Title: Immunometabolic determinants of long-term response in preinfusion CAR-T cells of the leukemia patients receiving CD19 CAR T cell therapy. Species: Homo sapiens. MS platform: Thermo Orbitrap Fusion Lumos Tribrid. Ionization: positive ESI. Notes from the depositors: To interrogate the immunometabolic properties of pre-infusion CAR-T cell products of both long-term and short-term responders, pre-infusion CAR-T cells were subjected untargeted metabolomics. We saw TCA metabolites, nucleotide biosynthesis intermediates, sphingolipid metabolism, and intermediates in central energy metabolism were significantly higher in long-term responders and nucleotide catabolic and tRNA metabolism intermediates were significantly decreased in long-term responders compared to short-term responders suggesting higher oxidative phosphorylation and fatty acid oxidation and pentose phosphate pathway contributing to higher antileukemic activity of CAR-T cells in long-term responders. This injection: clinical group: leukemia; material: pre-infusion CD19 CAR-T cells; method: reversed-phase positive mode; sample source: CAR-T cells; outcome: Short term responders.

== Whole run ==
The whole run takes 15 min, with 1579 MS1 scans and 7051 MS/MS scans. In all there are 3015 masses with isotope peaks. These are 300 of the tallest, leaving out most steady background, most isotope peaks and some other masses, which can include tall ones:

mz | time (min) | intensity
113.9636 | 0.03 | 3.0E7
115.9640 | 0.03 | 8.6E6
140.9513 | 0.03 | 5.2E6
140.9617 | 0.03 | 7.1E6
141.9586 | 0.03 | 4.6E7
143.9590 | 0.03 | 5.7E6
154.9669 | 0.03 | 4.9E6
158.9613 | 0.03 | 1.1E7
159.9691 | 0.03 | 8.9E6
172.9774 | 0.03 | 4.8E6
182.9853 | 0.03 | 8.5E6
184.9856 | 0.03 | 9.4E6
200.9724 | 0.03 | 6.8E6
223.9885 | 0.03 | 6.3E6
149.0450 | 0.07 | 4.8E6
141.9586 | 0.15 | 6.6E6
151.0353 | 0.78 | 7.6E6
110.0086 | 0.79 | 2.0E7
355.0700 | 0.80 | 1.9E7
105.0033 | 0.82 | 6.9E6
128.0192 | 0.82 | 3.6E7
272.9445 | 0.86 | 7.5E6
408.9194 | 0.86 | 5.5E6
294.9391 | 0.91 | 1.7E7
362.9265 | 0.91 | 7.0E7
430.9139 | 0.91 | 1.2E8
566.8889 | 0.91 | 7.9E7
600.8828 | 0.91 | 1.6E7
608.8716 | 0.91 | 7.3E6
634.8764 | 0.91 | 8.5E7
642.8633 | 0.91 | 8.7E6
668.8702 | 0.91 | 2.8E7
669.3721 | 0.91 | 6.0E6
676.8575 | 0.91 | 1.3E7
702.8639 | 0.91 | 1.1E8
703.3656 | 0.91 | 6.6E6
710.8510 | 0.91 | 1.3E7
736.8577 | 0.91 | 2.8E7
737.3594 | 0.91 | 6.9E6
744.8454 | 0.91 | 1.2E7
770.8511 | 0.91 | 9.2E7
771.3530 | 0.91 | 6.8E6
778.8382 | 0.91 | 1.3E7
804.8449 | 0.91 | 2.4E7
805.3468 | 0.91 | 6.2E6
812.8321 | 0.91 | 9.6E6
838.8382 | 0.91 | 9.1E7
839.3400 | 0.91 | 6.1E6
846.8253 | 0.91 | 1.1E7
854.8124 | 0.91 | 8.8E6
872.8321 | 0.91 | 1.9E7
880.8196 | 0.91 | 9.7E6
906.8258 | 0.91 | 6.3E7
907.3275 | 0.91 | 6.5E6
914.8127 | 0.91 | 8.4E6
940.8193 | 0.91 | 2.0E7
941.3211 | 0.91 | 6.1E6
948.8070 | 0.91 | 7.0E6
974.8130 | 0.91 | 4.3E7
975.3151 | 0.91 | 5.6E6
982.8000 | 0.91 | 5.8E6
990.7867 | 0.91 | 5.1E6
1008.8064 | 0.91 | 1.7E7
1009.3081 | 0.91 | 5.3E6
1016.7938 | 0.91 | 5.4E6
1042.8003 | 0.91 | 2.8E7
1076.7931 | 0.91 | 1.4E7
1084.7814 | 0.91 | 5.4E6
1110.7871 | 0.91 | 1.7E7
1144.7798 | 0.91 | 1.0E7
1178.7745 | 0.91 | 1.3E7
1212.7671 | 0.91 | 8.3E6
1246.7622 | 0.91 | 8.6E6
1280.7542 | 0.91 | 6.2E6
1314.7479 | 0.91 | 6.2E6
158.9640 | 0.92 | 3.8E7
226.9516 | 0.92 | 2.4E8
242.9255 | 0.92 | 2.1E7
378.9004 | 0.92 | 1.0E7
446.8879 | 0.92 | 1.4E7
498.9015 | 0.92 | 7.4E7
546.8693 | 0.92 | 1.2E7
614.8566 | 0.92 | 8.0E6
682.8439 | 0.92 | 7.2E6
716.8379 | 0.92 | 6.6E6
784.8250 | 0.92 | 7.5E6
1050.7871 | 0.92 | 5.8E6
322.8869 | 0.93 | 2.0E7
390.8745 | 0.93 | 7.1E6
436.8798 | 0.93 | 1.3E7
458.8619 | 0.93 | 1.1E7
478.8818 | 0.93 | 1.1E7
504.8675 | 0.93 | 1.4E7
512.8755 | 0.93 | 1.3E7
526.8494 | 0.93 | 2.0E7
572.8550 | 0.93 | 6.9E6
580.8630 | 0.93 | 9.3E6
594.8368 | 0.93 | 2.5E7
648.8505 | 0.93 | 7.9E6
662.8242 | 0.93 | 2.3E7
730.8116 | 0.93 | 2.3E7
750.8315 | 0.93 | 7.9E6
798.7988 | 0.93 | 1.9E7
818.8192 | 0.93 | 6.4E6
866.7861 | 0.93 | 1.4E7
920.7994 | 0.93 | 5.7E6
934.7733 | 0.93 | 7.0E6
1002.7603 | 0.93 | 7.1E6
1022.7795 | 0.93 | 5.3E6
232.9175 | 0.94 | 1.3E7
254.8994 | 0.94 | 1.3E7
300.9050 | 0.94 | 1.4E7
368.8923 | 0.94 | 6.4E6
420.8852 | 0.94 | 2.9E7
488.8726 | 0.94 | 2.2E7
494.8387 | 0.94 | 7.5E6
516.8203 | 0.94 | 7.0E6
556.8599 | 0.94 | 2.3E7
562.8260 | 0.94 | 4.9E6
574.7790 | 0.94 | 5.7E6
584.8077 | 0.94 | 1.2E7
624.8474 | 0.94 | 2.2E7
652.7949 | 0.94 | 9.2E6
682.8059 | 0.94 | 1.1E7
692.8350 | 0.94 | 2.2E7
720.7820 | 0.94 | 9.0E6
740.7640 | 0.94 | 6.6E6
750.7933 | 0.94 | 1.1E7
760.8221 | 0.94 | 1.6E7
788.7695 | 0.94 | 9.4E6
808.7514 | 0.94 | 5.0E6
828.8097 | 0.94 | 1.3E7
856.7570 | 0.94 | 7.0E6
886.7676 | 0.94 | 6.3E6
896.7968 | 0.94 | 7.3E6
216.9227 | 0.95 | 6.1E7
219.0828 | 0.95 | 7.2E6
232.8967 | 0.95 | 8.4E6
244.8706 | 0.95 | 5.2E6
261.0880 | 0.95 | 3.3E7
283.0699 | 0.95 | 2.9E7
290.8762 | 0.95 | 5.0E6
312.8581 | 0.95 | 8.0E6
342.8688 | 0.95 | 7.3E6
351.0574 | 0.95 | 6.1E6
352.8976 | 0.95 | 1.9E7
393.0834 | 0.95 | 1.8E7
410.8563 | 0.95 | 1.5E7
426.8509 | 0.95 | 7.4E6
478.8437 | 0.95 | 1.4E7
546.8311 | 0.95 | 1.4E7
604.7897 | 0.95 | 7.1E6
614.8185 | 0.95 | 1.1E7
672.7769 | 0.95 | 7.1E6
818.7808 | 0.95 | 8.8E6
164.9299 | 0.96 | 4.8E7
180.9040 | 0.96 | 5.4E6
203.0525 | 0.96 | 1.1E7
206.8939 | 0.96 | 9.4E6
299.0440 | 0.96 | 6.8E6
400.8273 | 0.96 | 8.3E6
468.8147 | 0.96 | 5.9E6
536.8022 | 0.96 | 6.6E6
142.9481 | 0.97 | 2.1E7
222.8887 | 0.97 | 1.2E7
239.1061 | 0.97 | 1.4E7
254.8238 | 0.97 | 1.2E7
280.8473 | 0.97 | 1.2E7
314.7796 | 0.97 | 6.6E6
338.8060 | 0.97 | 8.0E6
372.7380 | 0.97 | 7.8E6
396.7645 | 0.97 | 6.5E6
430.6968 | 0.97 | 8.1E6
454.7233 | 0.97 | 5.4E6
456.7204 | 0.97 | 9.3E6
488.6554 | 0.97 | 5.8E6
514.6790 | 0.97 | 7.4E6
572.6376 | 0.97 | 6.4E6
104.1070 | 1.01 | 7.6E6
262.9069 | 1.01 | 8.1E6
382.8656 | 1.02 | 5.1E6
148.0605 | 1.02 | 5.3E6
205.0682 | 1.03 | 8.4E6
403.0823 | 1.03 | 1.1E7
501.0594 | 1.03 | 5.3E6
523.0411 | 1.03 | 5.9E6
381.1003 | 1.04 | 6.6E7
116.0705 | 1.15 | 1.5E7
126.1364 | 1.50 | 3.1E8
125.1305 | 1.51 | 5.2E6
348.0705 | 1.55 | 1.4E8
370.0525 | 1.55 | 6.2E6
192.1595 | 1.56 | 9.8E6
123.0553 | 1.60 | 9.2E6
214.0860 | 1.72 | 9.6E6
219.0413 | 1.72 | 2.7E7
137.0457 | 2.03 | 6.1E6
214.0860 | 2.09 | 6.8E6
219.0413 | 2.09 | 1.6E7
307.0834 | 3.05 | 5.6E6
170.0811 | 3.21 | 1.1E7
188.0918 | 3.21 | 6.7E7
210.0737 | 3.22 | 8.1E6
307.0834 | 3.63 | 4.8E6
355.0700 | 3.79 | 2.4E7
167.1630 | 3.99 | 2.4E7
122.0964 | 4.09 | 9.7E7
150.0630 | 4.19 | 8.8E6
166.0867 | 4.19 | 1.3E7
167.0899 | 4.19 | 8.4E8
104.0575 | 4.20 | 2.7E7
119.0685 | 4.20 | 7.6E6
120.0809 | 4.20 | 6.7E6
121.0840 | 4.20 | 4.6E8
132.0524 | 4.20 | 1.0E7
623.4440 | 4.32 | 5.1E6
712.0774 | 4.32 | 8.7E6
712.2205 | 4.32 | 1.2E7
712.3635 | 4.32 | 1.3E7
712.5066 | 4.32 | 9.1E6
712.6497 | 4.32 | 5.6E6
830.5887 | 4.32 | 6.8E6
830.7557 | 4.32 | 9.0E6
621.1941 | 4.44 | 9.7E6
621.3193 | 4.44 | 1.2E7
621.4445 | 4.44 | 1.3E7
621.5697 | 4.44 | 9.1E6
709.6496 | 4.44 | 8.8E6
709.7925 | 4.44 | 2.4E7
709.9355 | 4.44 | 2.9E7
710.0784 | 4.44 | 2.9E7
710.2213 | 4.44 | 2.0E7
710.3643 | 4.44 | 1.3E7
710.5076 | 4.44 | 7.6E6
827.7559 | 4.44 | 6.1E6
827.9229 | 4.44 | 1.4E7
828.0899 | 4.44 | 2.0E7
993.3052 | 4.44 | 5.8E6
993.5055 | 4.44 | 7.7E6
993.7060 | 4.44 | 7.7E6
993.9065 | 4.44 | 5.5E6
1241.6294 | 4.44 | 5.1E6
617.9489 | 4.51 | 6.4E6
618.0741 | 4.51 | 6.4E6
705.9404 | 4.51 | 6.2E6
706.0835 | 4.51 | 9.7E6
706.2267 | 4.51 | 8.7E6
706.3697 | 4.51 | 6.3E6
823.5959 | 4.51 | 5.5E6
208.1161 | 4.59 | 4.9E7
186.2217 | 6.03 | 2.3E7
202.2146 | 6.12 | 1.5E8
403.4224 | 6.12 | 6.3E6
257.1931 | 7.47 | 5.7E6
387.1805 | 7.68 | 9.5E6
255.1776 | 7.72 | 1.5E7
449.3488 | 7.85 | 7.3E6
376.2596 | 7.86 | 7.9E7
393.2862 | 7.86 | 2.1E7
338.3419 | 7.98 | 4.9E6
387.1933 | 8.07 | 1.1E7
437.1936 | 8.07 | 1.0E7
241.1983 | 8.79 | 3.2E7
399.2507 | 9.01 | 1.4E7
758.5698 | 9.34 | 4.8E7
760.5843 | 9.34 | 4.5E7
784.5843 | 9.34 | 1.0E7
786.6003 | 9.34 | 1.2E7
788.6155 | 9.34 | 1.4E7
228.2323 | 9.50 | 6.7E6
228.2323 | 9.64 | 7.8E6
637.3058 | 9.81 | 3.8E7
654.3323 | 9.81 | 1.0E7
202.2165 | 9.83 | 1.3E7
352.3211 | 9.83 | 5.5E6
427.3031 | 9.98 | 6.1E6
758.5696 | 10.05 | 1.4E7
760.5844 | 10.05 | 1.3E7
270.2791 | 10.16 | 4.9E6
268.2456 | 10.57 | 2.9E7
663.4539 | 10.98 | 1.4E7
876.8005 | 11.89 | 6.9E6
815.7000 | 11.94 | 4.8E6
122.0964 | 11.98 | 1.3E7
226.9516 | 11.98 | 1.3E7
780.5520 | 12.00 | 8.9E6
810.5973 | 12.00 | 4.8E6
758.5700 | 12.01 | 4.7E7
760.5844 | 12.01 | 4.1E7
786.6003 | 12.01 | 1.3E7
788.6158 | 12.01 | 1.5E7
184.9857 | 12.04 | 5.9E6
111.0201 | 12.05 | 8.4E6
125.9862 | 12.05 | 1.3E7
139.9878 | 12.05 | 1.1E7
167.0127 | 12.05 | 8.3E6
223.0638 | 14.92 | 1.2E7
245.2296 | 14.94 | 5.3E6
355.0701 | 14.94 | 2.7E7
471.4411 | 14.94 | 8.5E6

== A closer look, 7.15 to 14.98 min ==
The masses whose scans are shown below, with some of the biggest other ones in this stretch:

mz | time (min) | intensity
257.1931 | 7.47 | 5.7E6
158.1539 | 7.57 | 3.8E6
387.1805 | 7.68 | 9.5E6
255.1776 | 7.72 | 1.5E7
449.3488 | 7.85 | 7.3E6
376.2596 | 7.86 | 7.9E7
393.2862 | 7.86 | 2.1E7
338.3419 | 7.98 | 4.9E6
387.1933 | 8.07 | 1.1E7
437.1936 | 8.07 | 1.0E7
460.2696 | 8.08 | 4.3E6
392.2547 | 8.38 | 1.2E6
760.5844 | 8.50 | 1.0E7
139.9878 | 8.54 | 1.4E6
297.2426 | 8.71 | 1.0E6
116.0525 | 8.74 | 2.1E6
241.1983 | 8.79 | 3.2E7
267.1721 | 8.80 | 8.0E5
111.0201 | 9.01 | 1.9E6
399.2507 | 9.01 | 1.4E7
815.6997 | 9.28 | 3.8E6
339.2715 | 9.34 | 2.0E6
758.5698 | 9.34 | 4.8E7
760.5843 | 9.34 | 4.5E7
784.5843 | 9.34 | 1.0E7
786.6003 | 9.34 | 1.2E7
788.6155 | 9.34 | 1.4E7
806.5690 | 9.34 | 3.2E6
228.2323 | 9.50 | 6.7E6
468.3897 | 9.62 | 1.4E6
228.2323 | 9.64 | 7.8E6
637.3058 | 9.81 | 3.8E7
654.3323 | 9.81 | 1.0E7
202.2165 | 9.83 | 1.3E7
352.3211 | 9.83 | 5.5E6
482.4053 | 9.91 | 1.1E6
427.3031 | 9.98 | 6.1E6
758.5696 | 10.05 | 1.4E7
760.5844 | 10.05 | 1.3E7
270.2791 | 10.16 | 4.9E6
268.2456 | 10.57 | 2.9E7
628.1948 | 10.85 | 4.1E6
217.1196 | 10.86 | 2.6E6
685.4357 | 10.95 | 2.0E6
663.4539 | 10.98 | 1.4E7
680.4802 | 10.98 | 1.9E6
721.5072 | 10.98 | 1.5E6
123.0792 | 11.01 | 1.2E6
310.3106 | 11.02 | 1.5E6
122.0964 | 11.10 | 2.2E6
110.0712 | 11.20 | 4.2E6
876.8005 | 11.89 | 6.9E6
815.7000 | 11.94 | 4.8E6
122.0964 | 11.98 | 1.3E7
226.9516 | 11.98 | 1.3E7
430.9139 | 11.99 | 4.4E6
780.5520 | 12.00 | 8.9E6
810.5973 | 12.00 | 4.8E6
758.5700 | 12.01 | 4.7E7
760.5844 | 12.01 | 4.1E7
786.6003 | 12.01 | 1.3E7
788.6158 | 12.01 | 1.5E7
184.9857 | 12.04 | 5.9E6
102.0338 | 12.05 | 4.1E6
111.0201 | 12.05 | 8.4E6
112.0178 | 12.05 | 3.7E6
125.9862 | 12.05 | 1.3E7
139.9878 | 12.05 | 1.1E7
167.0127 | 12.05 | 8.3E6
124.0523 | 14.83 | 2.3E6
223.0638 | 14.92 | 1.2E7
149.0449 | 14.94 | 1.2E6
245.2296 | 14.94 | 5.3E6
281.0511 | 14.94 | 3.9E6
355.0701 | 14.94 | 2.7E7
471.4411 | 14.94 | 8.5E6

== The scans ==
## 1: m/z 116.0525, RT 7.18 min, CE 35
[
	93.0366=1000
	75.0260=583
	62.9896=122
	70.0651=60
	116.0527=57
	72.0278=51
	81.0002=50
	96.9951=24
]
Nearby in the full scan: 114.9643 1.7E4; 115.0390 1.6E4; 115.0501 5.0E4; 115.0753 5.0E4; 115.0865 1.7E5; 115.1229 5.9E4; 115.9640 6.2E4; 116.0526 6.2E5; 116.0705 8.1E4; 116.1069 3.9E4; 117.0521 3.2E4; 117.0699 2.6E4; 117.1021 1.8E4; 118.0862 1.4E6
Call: Reads as aluminium adduct ion (AlC3H9N2O+).

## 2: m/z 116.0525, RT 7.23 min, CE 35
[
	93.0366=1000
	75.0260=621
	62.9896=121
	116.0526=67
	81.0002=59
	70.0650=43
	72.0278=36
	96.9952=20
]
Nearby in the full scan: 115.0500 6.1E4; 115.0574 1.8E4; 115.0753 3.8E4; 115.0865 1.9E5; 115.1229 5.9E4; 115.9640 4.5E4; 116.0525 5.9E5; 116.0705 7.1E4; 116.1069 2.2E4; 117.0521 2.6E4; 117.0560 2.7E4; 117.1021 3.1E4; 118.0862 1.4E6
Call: Reads as aluminium adduct ion (AlC3H9N2O+).

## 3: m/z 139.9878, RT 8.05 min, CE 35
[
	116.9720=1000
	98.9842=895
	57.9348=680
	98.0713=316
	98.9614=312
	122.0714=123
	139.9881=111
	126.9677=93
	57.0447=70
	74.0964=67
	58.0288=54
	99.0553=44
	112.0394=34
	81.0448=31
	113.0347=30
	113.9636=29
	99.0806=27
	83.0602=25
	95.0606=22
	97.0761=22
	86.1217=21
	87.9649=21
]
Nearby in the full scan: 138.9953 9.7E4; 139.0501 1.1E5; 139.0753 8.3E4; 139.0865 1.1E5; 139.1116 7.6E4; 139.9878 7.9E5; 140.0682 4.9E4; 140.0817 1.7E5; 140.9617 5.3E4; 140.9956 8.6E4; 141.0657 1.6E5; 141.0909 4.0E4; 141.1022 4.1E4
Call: Likely inorganic or metal-containing ion. A better scan would help confirm this.

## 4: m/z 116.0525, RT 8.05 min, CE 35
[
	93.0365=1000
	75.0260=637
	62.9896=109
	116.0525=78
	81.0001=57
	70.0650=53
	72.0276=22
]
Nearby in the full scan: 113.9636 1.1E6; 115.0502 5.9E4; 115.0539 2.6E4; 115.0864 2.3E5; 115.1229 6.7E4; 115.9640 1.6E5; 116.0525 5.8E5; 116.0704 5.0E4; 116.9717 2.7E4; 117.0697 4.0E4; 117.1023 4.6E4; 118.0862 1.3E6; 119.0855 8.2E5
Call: Reads as aluminium adduct ion (AlC3H9N2O+).

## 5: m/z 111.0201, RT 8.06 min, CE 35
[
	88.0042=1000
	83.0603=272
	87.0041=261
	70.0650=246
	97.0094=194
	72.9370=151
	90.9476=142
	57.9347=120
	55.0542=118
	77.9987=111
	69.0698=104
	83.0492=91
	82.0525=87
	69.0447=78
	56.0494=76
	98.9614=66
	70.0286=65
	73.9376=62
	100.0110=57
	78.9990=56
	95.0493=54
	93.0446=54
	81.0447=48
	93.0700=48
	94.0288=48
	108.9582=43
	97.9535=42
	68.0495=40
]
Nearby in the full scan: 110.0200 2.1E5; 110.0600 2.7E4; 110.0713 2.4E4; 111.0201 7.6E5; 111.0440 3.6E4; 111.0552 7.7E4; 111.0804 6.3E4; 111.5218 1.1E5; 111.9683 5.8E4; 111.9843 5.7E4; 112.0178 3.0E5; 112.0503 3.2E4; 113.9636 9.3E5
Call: Unknown.

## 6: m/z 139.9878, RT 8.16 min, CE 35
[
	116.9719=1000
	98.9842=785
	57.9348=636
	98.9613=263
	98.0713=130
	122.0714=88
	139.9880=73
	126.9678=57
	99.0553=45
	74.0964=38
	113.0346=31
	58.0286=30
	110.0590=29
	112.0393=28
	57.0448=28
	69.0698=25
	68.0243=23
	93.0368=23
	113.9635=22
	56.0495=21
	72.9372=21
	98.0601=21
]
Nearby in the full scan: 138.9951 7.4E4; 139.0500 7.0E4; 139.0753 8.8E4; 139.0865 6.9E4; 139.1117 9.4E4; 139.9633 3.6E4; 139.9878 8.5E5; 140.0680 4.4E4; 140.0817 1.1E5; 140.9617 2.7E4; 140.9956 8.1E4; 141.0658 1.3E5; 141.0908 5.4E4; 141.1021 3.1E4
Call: Likely inorganic or metal-containing ion. A better scan would help confirm this.

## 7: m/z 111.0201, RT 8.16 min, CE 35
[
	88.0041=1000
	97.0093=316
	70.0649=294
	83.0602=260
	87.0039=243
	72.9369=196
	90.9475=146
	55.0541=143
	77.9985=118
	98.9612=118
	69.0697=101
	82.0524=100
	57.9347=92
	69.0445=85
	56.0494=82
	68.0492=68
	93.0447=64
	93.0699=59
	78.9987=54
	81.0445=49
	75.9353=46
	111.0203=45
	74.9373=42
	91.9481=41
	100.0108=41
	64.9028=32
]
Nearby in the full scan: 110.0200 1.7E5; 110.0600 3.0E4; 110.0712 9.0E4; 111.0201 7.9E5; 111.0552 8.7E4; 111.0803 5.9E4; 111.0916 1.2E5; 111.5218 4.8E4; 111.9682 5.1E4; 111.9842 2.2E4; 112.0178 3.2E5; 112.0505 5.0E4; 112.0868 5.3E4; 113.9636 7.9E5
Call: Unassigned.

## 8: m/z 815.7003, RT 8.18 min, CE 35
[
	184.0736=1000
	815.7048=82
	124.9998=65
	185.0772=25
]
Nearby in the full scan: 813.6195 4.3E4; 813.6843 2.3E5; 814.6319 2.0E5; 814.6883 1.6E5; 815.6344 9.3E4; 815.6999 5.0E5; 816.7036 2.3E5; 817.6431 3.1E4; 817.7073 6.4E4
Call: Ion C47H96N2O6P+, likely [M+H]+ of C47H95N2O6P; structure open. Likely class: Sphingolipids.
Fragment ions: 124.9998 = C2H6O4P+; 184.0736 = C5H15NO4P+; 815.7048 = precursor

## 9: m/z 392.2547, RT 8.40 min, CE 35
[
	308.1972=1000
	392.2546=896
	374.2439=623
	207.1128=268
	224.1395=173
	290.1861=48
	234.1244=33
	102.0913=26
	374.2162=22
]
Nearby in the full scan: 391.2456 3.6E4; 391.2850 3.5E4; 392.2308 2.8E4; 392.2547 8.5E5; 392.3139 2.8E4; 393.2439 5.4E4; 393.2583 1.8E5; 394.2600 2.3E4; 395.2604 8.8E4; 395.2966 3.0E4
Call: Ion C21H34N3O4+, likely [M+H]+ of C21H33N3O4; structure open. Likely class: Benzene and substituted derivatives.
Fragment ions: 207.1128 = C11H15N2O2+; 224.1395 = C11H18N3O2+; 290.1861 = C16H24N3O2+; 308.1972 = C16H26N3O3+ (loss of C5H8O); 374.2439 = C21H32N3O3+ (loss of H2O); 392.2546 = precursor
Structure candidates for C21H33N3O4 [M+H]+, most likely first: CC(C)(C)C(=O)Nc1cc(NC(=O)C(C)(C)C)c(O)c(NC(=O)C(C)(C)C)c1 (in silico) (0.04); CC(C)CC(=O)Nc1cc(NC(=O)CC(C)C)c(O)c(NC(=O)CC(C)C)c1 (in silico) (0.04); CCCCC(=O)Nc1cc(NC(=O)CCCC)c(O)c(NC(=O)CCCC)c1 (in silico) (0.03); something else (0.89)

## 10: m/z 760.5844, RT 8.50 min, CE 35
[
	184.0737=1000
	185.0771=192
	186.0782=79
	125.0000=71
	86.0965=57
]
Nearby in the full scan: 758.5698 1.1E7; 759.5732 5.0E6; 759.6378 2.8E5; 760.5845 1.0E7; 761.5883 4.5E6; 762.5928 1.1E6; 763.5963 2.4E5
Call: PC 34:1, C42H82NO8P, [M+H]+; phosphatidylcholine by its class-specific fragments.
Fragment ions: 86.0965 = C5H12N+; 125.0000 = C2H6O4P+; 184.0737 = C5H15NO4P+

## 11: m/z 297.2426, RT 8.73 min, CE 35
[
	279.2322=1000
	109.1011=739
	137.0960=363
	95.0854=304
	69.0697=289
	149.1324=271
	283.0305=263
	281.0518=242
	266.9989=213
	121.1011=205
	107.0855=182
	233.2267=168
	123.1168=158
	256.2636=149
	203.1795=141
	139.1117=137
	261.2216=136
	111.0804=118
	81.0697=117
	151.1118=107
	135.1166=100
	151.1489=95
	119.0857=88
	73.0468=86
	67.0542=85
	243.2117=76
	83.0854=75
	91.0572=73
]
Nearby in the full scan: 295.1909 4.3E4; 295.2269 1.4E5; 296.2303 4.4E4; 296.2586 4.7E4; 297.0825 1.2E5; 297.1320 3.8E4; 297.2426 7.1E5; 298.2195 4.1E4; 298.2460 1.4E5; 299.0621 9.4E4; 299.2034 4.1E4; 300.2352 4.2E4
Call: Ion formula C18H33O3+; adduct and structure open.
Fragment ions: 67.0542 = C5H7+; 69.0697 = C5H9+; 81.0697 = C6H9+; 83.0854 = C6H11+; 95.0854 = C7H11+; 107.0855 = C8H11+; 109.1011 = C8H13+; 111.0804 = C7H11O+; 119.0857 = C9H11+; 121.1011 = C9H13+; 123.1168 = C9H15+; 135.1166 = C10H15+; 137.0960 = C9H13O+; 139.1117 = C9H15O+; 149.1324 = C11H17+; 151.1118 = C10H15O+; 151.1489 = C11H19+; 203.1795 = C15H23+; 233.2267 = C17H29+ (loss of CH2O2 + H2O); 261.2216 = C18H29O+ (loss of 2 H2O); 279.2322 = C18H31O2+ (loss of H2O)

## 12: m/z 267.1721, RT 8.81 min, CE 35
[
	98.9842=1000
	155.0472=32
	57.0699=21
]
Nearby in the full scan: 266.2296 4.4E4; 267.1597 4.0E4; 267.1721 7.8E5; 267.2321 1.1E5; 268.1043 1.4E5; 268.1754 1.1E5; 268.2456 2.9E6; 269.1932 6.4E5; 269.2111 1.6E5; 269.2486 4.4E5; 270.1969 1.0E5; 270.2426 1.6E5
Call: Likely Tributyl phosphate, CCCCOP(=O)(OCCCC)OCCCC or a close isomer (C12H27O4P, [M+H]+). Likely class: Organic phosphoric acids and derivatives.
Fragment ions: 98.9842 = H4O4P+
Structure candidates for C12H27O4P [M+H]+, most likely first: Tributyl phosphate, CCCCOP(=O)(OCCCC)OCCCC (0.46); something else (0.54)

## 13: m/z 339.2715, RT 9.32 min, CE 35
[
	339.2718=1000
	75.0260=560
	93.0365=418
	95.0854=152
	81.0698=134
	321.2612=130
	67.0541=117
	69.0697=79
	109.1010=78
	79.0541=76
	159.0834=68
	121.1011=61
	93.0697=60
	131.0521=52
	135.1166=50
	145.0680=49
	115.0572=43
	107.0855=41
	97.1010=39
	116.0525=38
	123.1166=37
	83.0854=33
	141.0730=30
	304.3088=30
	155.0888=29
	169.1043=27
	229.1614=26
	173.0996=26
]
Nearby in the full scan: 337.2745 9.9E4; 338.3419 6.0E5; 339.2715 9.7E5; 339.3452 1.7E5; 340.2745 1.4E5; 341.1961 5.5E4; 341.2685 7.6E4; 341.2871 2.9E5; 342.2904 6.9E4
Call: Precursor ion composition C21H39OS+; no structure assigned.
Fragment ions: 67.0541 = C5H7+; 69.0697 = C5H9+; 75.0260 = C3H7S+; 79.0541 = C6H7+; 81.0698 = C6H9+; 83.0854 = C6H11+; 93.0365 = C3H9OS+; 93.0697 = C7H9+; 95.0854 = C7H11+; 97.1010 = C7H13+; 107.0855 = C8H11+; 109.1010 = C8H13+; 115.0572 = C6H11S+; 121.1011 = C9H13+; 123.1166 = C9H15+; 131.0521 = C6H11OS+; 135.1166 = C10H15+; 141.0730 = C8H13S+; 145.0680 = C7H13OS+; 155.0888 = C9H15S+; 159.0834 = C8H15OS+; 169.1043 = C10H17S+; 173.0996 = C9H17OS+; 229.1614 = C13H25OS+; 321.2612 = C21H37S+ (loss of H2O); 339.2718 = precursor

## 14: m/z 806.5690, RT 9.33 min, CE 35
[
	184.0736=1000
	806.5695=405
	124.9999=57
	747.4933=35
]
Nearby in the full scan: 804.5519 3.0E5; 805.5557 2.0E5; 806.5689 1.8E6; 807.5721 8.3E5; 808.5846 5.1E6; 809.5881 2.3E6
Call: Ion C46H81NO8P+, likely [M+H]+ of C46H80NO8P; structure open. Likely class: Glycerophospholipids.
Fragment ions: 124.9999 = C2H6O4P+; 184.0736 = C5H15NO4P+; 806.5695 = precursor

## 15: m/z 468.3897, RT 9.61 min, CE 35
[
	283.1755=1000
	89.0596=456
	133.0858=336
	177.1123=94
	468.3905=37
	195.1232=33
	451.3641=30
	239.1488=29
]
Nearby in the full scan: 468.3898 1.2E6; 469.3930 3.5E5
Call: Ion C24H54NO7+, likely [M+NH4]+ of C24H50O7; structure open. Likely class: Organooxygen compounds.
Fragment ions: 283.1755 = C12H27O7+; 468.3905 = precursor
Structure candidates for C24H50O7 [M+NH4]+, most likely first: Hexaethylene glycol monododecyl ether, CCCCCCCCCCCCOCCOCCOCCOCCOCCOCCO (0.45); CCCCCCCCCCC(C)OCCOCCOCCOCCOCCOCCO (in silico) (0.04); CCCCCCCC(CCCC)OCCOCCOCCOCCOCCOCCO (0.03); something else (0.48)

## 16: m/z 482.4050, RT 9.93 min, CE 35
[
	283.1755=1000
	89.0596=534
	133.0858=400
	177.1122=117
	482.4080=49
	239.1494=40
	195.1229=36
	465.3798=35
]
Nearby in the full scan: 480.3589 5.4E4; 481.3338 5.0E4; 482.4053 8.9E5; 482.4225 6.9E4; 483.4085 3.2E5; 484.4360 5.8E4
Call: Ion C25H56NO7+, likely [M+NH4]+ of C25H52O7; structure open. Likely class: Organooxygen compounds.
Fragment ions: 283.1755 = C12H27O7+; 482.4080 = precursor
Structure candidates for C25H52O7 [M+NH4]+, most likely first: CCCCCCCCCCCCCOCCOCCOCCOCCOCCOCCO (0.28); CCCCCCCCCCCC(C)OCCOCCOCCOCCOCCOCCO (in silico) (0.06); something else (0.66)

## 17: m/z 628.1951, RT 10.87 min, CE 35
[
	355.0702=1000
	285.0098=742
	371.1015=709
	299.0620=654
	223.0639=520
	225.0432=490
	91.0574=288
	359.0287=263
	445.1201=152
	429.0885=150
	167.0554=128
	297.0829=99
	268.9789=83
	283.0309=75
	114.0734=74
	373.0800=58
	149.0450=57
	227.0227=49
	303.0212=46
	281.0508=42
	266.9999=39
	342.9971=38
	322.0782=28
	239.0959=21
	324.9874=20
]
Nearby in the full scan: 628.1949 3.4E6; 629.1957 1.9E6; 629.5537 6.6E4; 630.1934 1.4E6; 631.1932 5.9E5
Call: Likely siloxane background ion.

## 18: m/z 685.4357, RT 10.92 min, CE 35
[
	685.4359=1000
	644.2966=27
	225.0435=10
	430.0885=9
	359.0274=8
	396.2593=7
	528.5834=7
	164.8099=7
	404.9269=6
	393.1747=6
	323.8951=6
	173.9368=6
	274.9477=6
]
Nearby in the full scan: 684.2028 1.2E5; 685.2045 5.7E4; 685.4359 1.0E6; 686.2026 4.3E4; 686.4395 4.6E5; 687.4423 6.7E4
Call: Ion formula C42H63NaO4P+; adduct and structure open. This ion alone may not settle the call.

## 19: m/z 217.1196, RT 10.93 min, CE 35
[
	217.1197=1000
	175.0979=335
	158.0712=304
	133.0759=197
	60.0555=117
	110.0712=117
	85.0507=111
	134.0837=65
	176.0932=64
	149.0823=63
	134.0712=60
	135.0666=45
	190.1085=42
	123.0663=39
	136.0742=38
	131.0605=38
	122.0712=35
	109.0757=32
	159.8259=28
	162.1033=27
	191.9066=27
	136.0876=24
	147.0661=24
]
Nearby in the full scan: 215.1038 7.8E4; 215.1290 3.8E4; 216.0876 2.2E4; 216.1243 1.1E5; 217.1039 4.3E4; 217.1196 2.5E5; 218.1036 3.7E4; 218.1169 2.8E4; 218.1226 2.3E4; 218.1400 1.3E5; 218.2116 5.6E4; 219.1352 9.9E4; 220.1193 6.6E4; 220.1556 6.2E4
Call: Ion C10H13N6+, likely [M+H]+ of C10H12N6; structure open.
Fragment ions: 109.0757 = C6H9N2+; 110.0712 = C5H8N3+; 122.0712 = C6H8N3+ (loss of C4H5N3); 123.0663 = C5H7N4+ (loss of C5H6N2); 131.0605 = C8H7N2+ (loss of C2H6N4); 133.0759 = C8H9N2+ (loss of C2H4N4); 134.0712 = C7H8N3+ (loss of C3H5N3); 134.0837 = C8H10N2+•; 135.0666 = C6H7N4+ (loss of C4H6N2); 136.0742 = C6H8N4+•; 136.0876 = C7H10N3+ (loss of C3H3N3); 147.0661 = C7H7N4+ (loss of C3H6N2); 149.0823 = C7H9N4+ (loss of C3H4N2); 158.0712 = C9H8N3+ (loss of CH5N3); 162.1033 = C9H12N3+ (loss of CHN3); 175.0979 = C9H11N4+ (loss of CH2N2); 176.0932 = C8H10N5+ (loss of C2H3N); 190.1085 = C9H12N5+ (loss of HCN); 217.1197 = precursor

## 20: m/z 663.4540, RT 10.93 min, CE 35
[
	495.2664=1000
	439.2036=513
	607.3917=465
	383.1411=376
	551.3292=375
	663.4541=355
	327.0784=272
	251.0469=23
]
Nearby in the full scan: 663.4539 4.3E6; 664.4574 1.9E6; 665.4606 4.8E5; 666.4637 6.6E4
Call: Appears at about the same time as scan 18, and the two masses fit one molecule, C42H63O4P, as [M+Na]+ there and [M+H]+ here. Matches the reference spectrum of Tris(2,4-di-tert-butylphenyl)phosphate. Formula C42H63O4P, ion [M+H]+, structure O=P(Oc1ccc(C(C)(C)C)cc1C(C)(C)C)(Oc1ccc(C(C)(C)C)cc1C(C)(C)C)Oc1ccc(C(C)(C)C)cc1C(C)(C)C. (Organic acids and derivatives > Organic phosphoric acids and derivatives).
Fragment ions: 383.1411 = C22H24O4P+; 439.2036 = C26H32O4P+; 495.2664 = C30H40O4P+; 551.3292 = C34H48O4P+; 607.3917 = C38H56O4P+ (loss of C4H8); 663.4541 = precursor

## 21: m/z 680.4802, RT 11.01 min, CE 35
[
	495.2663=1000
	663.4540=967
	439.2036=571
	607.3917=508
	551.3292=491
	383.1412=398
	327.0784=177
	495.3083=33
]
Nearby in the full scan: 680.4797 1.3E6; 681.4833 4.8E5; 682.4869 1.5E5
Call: Appears at about the same time as scan 20, and the two masses fit one molecule, C42H63O4P, as [M+H]+ there and [M+NH4]+ here. Likely Tris(2,4-di-tert-butylphenyl)phosphate, CC(C)(C)c1ccc(OP(=O)(Oc2ccc(C(C)(C)C)cc2C(C)(C)C)Oc2ccc(C(C)(C)C)cc2C(C)(C)C)c(C(C)(C)C)c1 (C42H63O4P, [M+NH4]+). Likely class: Organic phosphoric acids and derivatives.
Fragment ions: 327.0784 = C18H16O4P+; 383.1412 = C22H24O4P+; 439.2036 = C26H32O4P+; 495.2663 = C30H40O4P+; 551.3292 = C34H48O4P+; 607.3917 = C38H56O4P+ (loss of C4H11N); 663.4540 = C42H64O4P+ (loss of NH3)
Structure candidates for C42H63O4P [M+NH4]+, most likely first: Tris(2,4-di-tert-butylphenyl)phosphate, CC(C)(C)c1ccc(OP(=O)(Oc2ccc(C(C)(C)C)cc2C(C)(C)C)Oc2ccc(C(C)(C)C)cc2C(C)(C)C)c(C(C)(C)C)c1 (0.84); something else (0.16)

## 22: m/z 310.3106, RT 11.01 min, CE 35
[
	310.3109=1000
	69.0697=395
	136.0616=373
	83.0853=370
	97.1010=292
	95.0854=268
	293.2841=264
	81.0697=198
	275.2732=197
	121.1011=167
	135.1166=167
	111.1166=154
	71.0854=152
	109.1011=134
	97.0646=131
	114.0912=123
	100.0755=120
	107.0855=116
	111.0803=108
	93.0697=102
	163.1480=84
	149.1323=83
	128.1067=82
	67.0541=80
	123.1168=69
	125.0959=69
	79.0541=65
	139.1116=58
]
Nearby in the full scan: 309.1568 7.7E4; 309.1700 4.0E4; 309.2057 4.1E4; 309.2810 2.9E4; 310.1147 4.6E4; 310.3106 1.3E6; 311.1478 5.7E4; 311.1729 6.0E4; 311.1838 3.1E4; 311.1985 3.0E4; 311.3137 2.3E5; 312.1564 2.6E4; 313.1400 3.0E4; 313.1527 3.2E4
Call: Likely the lipid FA 20:1 amide (C20H39NO, [M+H]+).
Fragment ions: 67.0541 = C5H7+; 69.0697 = C5H9+; 71.0854 = C5H11+; 79.0541 = C6H7+; 81.0697 = C6H9+; 83.0853 = C6H11+; 93.0697 = C7H9+; 95.0854 = C7H11+; 97.0646 = C6H9O+; 97.1010 = C7H13+; 100.0755 = C5H10NO+; 107.0855 = C8H11+; 109.1011 = C8H13+; 111.0803 = C7H11O+; 111.1166 = C8H15+; 114.0912 = C6H12NO+; 121.1011 = C9H13+; 123.1168 = C9H15+; 125.0959 = C8H13O+; 128.1067 = C7H14NO+; 135.1166 = C10H15+; 139.1116 = C9H15O+; 149.1323 = C11H17+; 163.1480 = C12H19+; 275.2732 = C20H35+ (loss of H2O + NH3); 293.2841 = C20H37O+ (loss of NH3); 310.3109 = precursor

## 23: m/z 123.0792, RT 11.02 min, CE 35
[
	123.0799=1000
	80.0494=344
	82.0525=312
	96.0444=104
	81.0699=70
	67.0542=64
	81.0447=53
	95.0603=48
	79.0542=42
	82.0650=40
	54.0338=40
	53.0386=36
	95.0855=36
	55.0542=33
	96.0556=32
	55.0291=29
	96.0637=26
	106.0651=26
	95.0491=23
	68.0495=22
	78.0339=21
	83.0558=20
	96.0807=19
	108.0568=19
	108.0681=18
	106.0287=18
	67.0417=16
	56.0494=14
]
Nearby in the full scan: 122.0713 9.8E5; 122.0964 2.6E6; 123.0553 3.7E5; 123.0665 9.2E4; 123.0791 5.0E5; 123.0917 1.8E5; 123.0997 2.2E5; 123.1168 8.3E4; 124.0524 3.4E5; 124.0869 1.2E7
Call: Low-mass fragments fit 96.0556 C4H6N3+, 95.0855 C7H11+, 95.0603 C5H7N2+, 95.0491 C6H7O+, 82.0650 C5H8N+, 81.0699 C6H9+, 81.0447 C4H5N2+, 80.0494 C5H6N+, 79.0542 C6H7+, 78.0339 C5H4N+, 68.0495 C4H6N+, 67.0542 C5H7+, 55.0542 C4H7+, 55.0291 C2H3N2+, 54.0338 C3H4N+, 53.0386 C4H5+. The spectrum may be mixed.

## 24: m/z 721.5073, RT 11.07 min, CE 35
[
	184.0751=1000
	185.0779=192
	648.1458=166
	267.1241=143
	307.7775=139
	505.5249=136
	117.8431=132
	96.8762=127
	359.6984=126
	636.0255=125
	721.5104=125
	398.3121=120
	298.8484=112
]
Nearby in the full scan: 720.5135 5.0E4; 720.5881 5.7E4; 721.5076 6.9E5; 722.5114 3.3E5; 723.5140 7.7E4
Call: Tentative composition C44H70N2O4P+. This ion alone may not settle the call.

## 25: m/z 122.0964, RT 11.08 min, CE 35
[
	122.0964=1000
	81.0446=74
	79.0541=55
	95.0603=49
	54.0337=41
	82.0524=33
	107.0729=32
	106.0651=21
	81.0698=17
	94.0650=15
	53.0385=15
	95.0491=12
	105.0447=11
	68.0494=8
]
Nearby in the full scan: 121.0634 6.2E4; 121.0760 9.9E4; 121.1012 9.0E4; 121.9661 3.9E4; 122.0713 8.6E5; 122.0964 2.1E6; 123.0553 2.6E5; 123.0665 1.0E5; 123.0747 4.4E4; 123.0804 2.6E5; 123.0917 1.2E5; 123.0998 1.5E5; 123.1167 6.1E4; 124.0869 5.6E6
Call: Ion C8H12N+, likely [M+H]+ of C8H11N; structure open. Likely class: Pyridines and derivatives.
Fragment ions: 53.0385 = C4H5+ (loss of C4H7N); 54.0337 = C3H4N+ (loss of C5H8); 68.0494 = C4H6N+ (loss of C4H6); 79.0541 = C6H7+ (loss of C2H5N); 81.0698 = C6H9+ (loss of C2H3N); 94.0650 = C6H8N+ (loss of C2H4); 106.0651 = C7H8N+ (loss of CH4); 107.0729 = C7H9N+•; 122.0964 = precursor
Structure candidates for C8H11N [M+H]+, most likely first: 2,4,6-Trimethylpyridine, Cc1cc(C)nc(C)c1 (0.46); 2,3,6-trimethylpyridine, Cc1ccc(C)c(C)n1 (0.06); something else (0.48)

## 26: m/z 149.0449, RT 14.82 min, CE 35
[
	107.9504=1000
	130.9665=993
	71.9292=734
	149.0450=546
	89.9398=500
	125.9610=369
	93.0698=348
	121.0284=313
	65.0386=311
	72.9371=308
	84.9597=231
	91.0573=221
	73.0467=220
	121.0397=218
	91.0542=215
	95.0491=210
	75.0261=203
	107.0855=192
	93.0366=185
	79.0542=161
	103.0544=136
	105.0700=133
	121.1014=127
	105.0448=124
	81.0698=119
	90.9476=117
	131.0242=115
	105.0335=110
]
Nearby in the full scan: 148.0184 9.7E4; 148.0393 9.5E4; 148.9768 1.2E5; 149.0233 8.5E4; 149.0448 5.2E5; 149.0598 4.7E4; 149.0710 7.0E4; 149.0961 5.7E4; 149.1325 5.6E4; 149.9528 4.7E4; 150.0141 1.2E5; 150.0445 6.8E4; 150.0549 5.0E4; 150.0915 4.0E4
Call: Tentative composition C5H9O5+. This spectrum alone may not be enough to confirm it. Some main peaks are unassigned, so the spectrum may be mixed.

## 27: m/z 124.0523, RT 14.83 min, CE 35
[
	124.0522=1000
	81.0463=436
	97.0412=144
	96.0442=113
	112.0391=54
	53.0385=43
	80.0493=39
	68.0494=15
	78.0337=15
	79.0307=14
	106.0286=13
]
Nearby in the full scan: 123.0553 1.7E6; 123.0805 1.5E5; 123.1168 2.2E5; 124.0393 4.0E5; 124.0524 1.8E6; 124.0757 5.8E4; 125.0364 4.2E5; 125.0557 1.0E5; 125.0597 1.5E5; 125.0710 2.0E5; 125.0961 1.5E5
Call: Mass differences fit HCN to 97.0412, HNCO to 81.0463. Low-mass fragments fit 96.0442 C5H6NO+, 80.0493 C5H6N+, 53.0385 C4H5+.

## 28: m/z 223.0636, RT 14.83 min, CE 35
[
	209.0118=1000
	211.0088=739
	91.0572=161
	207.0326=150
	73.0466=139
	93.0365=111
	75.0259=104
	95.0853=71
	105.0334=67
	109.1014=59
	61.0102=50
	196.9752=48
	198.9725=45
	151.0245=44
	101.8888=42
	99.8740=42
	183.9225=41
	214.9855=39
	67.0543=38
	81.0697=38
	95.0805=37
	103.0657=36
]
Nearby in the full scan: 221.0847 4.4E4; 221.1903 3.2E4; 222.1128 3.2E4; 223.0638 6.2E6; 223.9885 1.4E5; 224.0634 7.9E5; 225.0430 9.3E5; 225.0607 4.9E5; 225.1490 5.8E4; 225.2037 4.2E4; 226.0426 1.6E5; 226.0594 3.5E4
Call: Low-mass fragments fit 95.0853 C7H11+.

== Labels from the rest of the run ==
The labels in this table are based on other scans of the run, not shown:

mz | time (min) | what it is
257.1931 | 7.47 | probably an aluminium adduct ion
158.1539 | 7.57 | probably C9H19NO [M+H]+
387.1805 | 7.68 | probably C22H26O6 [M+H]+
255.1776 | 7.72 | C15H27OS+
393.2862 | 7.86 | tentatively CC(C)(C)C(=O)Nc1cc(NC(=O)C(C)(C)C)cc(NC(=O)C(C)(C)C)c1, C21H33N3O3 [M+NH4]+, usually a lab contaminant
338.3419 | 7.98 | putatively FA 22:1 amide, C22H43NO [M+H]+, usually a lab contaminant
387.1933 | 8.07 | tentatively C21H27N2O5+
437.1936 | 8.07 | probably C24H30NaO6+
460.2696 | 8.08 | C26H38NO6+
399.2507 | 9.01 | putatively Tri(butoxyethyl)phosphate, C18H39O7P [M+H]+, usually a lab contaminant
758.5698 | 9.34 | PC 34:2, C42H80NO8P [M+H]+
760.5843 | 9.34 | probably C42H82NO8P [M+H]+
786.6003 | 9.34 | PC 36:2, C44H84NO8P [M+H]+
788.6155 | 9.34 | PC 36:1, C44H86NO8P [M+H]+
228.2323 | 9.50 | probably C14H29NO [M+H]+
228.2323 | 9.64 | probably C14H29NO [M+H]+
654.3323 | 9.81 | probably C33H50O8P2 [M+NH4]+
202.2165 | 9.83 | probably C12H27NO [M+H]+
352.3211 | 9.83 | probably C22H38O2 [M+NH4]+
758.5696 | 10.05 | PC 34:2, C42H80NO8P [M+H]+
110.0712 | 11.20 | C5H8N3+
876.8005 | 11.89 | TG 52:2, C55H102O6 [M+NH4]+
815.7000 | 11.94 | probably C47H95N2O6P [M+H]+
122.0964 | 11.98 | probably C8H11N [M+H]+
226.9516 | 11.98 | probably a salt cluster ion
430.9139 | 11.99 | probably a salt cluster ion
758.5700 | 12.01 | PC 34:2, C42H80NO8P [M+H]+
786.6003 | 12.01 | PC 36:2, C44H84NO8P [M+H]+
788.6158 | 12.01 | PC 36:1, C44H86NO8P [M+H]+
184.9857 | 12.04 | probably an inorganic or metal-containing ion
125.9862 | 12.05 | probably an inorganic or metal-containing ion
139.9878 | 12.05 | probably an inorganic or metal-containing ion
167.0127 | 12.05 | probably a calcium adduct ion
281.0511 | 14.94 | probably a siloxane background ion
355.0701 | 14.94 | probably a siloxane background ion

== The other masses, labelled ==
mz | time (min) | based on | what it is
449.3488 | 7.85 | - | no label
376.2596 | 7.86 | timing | probably [M+H]+ of the molecule that gives 393.2862 (C21H33N3O3), usually a lab contaminant
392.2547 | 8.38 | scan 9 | probably C21H33N3O4 [M+H]+
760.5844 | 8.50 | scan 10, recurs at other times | PC 34:1, C42H82NO8P [M+H]+ (perhaps background, or a peak's tail)
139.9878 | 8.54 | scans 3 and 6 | probably an inorganic or metal-containing ion
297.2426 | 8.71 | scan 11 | C18H33O3+
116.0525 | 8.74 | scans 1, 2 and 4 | probably an aluminium adduct ion
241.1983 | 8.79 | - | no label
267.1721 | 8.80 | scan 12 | likely Tributyl phosphate or an isomer, C12H27O4P [M+H]+, usually a lab contaminant
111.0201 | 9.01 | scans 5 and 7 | no label
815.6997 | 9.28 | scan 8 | probably C47H95N2O6P [M+H]+
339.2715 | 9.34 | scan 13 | C21H39OS+
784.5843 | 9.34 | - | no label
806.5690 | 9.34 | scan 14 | probably C46H80NO8P [M+H]+
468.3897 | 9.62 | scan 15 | probably C24H50O7 [M+NH4]+, in a PEG-type series, so probably a contaminant
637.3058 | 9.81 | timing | probably [M+H]+ of the molecule that gives 654.3323 (C33H50O8P2)
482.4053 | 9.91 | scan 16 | probably C25H52O7 [M+NH4]+, in a PEG-type series, so probably a contaminant
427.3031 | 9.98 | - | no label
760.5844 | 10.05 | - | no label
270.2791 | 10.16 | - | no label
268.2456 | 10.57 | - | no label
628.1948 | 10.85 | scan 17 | probably a siloxane background ion
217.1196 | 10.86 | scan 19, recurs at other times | probably C10H12N6 [M+H]+ (perhaps background, or a peak's tail)
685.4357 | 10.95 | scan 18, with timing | probably [M+Na]+ of the molecule that gives 663.4539 (putatively Tris(2,4-di-tert-butylphenyl)phosphate), usually a lab contaminant
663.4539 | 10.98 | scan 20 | putatively Tris(2,4-di-tert-butylphenyl)phosphate, C42H63O4P [M+H]+, usually a lab contaminant
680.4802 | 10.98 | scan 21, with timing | probably [M+NH4]+ of the molecule that gives 663.4539 (putatively Tris(2,4-di-tert-butylphenyl)phosphate), usually a lab contaminant
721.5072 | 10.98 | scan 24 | tentatively C44H70N2O4P+
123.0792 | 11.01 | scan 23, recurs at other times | no label (perhaps background, or a peak's tail)
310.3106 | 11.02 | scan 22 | likely FA 20:1 amide, C20H39NO [M+H]+, usually a lab contaminant
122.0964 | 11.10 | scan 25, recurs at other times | probably C8H11N [M+H]+ (perhaps background, or a peak's tail)
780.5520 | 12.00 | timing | probably [M+Na]+ of the molecule that gives 758.5700 (PC 34:2)
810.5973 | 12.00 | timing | probably [M+Na]+ of the molecule that gives 788.6158 (PC 36:1)
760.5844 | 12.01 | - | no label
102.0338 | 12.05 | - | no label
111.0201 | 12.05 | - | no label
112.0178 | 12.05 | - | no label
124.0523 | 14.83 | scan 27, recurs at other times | no label (perhaps background, or a peak's tail)
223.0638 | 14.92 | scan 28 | no label
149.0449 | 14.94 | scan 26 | tentatively C5H9O5+ (the spectrum may be mixed)
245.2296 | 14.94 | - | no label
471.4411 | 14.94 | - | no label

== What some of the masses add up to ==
- At 7.86 min, 2 masses probably come from one molecule, tentatively CC(C)(C)C(=O)Nc1cc(NC(=O)C(C)(C)C)cc(NC(=O)C(C)(C)C)c1 (C21H33N3O3), usually a lab contaminant: 393.2862 [M+NH4]+ and 376.2596 [M+H]+.
- At 9.81 min, 2 masses probably come from one molecule, C33H50O8P2: 654.3323 [M+NH4]+ and 637.3058 [M+H]+.
- At 10.98 min, 3 masses probably come from one molecule, putatively Tris(2,4-di-tert-butylphenyl)phosphate (C42H63O4P), usually a lab contaminant: 663.4539 [M+H]+, 685.4357 [M+Na]+ and 680.4802 [M+NH4]+.
- At 12.01 min, 2 masses probably come from one molecule, PC 34:2 (C42H80NO8P): 758.5700 [M+H]+ and 780.5520 [M+Na]+.
- At 12.01 min, 2 masses probably come from one molecule, PC 36:1 (C44H86NO8P): 788.6158 [M+H]+ and 810.5973 [M+Na]+.